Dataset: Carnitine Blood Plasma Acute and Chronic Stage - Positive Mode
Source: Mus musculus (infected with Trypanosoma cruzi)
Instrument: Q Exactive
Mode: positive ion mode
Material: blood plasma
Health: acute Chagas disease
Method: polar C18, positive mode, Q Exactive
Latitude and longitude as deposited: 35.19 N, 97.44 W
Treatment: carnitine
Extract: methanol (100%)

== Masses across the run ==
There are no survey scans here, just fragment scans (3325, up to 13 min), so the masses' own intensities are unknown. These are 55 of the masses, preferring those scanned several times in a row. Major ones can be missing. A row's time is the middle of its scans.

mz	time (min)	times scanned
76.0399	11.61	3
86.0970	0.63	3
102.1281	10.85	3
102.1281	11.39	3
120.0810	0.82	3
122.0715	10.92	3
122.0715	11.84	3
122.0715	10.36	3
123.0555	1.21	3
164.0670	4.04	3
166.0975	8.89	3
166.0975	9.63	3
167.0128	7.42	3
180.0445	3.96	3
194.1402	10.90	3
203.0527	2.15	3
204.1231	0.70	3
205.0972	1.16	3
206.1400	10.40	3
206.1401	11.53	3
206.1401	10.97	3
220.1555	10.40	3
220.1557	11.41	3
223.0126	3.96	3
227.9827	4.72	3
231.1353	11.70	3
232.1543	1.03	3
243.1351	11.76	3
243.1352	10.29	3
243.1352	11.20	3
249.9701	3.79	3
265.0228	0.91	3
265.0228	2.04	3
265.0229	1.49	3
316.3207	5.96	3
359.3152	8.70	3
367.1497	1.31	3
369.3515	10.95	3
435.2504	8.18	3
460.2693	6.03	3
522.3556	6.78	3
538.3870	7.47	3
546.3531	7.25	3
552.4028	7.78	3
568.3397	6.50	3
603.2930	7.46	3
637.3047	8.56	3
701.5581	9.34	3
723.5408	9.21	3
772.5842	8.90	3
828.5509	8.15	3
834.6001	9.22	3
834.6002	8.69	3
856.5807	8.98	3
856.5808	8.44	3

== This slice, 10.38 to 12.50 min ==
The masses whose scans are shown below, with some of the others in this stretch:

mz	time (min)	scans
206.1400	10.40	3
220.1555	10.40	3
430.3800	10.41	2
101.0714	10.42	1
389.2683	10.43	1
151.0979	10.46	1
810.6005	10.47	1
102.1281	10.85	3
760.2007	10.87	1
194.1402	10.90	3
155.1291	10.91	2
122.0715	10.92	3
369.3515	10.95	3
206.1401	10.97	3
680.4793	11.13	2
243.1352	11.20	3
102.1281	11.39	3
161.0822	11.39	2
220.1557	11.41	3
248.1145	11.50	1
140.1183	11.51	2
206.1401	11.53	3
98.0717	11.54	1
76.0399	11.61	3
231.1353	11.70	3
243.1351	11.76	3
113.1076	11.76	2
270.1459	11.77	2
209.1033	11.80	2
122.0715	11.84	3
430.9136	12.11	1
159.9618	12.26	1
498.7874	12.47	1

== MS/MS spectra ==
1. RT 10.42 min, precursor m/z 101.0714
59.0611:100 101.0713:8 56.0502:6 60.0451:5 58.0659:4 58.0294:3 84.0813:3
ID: Ion C4H9N2O+, likely [M+H]+ of C4H8N2O; structure open. (p = 0.80).
Peak formulas, by exact mass: 101.0713 = C4H9N2O+ precursor | 60.0451 = C2H6NO+ (loss of C2H3N) | 59.0611 = C2H7N2+ (loss of C2H2O) | 58.0659 = C3H8N+ (loss of HNCO) | 56.0502 = C3H6N+ (loss of CH3NO)

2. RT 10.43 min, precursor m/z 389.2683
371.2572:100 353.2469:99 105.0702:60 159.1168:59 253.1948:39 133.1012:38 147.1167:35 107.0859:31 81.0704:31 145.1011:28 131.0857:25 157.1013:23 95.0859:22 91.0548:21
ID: Composition C24H37O4+; not identified further. (p = 1.00). Class: Steroids and steroid derivatives.
Peak formulas, by exact mass: 353.2469 = C24H33O2+ (loss of 2 H2O) | 253.1948 = C19H25+ (loss of C5H12O4) | 159.1168 = C12H15+ | 157.1013 = C12H13+ | 147.1167 = C11H15+ | 145.1011 = C11H13+ | 133.1012 = C10H13+ | 131.0857 = C10H11+ | 107.0859 = C8H11+ | 105.0702 = C8H9+ | 95.0859 = C7H11+ | 91.0548 = C7H7+ | 81.0704 = C6H9+

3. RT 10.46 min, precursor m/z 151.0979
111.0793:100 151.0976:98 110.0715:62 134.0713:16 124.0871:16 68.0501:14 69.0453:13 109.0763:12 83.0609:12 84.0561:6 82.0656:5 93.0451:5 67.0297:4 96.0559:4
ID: Composition C7H11N4+; not identified further. (p = 0.99).
Peak formulas, by exact mass: 151.0976 = C7H11N4+ precursor | 134.0713 = C7H8N3+ (loss of NH3) | 124.0871 = C6H10N3+ (loss of HCN) | 110.0715 = C5H8N3+ (loss of C2H3N) | 109.0763 = C6H9N2+ (loss of CH2N2) | 96.0559 = C4H6N3+ (loss of C3H5N) | 93.0451 = C5H5N2+ (loss of C2H6N2) | 84.0561 = C3H6N3+ (loss of C4H5N) | 83.0609 = C4H7N2+ (loss of C3H4N2) | 82.0656 = C5H8N+ (loss of C2H3N3) | 69.0453 = C3H5N2+ (loss of C4H6N2) | 68.0501 = C4H6N+ (loss of C3H5N3) | 67.0297 = C3H3N2+ (loss of C4H8N2)

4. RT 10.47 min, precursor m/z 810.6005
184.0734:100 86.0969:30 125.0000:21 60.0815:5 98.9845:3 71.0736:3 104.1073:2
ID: Lipid: PC 38:4 (C46H84NO8P, [M+H]+). Only the total of carbons and double bonds is known.
Peak formulas, by exact mass: 184.0734 = C5H15NO4P+ | 125.0000 = C2H6O4P+ | 86.0969 = C5H12N+ | 60.0815 = C3H10N+

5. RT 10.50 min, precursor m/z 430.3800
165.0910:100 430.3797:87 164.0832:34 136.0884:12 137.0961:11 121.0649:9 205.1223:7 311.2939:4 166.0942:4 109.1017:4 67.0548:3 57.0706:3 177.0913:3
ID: By mass alone: 121.0649 C8H9O+. No formula scored well. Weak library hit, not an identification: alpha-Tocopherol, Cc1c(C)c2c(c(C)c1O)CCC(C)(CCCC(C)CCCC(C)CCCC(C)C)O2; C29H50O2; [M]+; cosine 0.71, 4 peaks.

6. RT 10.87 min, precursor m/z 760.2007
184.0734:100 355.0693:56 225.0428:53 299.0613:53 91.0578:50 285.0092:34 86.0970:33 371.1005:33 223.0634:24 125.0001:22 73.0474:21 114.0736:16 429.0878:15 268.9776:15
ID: Likely siloxane background ion. (p = 0.95)

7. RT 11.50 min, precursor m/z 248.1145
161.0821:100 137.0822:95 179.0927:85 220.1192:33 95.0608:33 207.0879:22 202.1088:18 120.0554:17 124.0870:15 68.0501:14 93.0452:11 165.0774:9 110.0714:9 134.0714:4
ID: Tentative composition C11H14N5O2+. (p = 0.61).
Peak formulas, by exact mass: 220.1192 = C10H14N5O+ (loss of CO) | 207.0879 = C9H11N4O2+ (loss of C2H3N) | 202.1088 = C10H12N5+ (loss of CH2O2) | 179.0927 = C8H11N4O+ (loss of C3H3NO) | 165.0774 = C7H9N4O+ (loss of C4H5NO) | 161.0821 = C8H9N4+ (loss of C3H5NO2) | 137.0822 = C6H9N4+ (loss of C5H5NO2) | 134.0714 = C7H8N3+ (loss of C4H6N2O2) | 124.0870 = C6H10N3+ (loss of C5H4N2O2) | 120.0554 = C6H6N3+ (loss of C5H8N2O2) | 110.0714 = C5H8N3+ (loss of C6H6N2O2) | 95.0608 = C5H7N2+ (loss of C6H7N3O2) | 93.0452 = C5H5N2+ (loss of C6H9N3O2) | 68.0501 = C4H6N+ (loss of C7H8N4O2)

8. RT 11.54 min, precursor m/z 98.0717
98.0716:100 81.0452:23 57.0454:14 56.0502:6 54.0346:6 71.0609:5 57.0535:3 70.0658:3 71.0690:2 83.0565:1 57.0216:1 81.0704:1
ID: Precursor loses NH3 to 81.0452, HCN to 71.0609. Candidate ion formulas, none certain: C4H8N3+, score 0.89. Top candidate: [M+H]+ of C4H7N3. If C4H8N3+: fragments: 81.0452 C4H5N2+, 71.0609 C3H7N2+, 57.0454 C2H5N2+, 56.0502 C3H6N+, 54.0346 C3H4N+. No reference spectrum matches.

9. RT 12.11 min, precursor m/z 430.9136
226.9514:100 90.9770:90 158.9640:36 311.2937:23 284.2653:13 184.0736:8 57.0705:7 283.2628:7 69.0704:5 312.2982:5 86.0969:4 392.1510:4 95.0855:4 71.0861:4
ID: Likely salt cluster ion. (p = 0.80)

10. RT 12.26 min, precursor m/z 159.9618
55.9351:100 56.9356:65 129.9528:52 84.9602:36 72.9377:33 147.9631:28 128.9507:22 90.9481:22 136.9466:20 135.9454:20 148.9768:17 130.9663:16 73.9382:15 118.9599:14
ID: Likely inorganic or metal-containing ion. (p = 0.80)

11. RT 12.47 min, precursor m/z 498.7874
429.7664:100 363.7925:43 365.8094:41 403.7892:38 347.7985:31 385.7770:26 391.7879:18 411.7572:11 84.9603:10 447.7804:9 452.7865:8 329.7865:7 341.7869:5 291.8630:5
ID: Likely inorganic or metal-containing ion. (p = 0.80)

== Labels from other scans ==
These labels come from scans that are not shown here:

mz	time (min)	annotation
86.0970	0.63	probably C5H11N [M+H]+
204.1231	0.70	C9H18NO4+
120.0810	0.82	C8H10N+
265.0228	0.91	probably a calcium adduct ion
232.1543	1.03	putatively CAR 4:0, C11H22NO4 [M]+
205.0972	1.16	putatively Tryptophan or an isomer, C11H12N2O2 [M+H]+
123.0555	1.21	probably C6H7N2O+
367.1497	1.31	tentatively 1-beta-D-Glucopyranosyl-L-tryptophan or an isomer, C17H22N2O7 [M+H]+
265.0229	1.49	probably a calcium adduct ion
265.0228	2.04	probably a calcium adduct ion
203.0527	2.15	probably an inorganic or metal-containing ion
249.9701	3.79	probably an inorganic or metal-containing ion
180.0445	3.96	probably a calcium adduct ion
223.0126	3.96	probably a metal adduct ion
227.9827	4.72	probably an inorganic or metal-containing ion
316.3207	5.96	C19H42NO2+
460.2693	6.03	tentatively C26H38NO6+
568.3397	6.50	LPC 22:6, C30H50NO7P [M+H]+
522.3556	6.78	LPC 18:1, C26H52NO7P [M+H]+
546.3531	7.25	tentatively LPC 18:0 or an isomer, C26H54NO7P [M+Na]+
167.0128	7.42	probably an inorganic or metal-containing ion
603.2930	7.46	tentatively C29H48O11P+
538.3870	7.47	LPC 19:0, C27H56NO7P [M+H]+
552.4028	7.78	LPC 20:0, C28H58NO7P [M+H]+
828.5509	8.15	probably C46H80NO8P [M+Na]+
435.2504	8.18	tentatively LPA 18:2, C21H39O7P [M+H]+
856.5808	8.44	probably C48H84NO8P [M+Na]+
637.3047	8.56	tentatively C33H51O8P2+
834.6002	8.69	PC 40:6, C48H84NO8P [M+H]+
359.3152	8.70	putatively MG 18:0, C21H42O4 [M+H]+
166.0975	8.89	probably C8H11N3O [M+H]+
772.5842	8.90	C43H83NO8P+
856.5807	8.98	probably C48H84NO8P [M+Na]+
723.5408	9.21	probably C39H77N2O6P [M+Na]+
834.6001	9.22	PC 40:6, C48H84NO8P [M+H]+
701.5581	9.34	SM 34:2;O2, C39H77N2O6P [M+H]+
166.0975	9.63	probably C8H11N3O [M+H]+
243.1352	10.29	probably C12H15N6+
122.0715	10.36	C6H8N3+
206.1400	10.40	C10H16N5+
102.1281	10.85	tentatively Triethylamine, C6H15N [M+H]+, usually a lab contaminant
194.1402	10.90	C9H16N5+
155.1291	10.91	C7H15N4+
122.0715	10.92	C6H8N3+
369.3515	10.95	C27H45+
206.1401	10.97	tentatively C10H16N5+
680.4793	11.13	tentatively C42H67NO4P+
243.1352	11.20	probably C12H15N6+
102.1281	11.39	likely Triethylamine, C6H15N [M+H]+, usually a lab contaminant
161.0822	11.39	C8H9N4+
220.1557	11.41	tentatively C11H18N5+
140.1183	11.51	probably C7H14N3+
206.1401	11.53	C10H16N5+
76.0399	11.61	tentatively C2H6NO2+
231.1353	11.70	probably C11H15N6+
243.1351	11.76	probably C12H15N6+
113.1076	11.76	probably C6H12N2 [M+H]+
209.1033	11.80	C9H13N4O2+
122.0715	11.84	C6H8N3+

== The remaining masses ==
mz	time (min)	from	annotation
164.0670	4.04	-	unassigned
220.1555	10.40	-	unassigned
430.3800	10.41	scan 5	unassigned
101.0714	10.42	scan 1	probably C4H8N2O [M+H]+
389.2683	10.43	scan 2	C24H37O4+
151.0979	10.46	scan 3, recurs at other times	C7H11N4+ (perhaps background, or a peak's tail)
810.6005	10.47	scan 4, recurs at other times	PC 38:4, C46H84NO8P [M+H]+ (perhaps background, or a peak's tail)
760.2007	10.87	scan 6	probably a siloxane background ion
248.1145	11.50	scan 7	tentatively C11H14N5O2+
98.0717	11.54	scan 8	unassigned
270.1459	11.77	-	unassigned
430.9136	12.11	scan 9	probably a salt cluster ion
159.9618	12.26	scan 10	probably an inorganic or metal-containing ion
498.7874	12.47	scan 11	probably an inorganic or metal-containing ion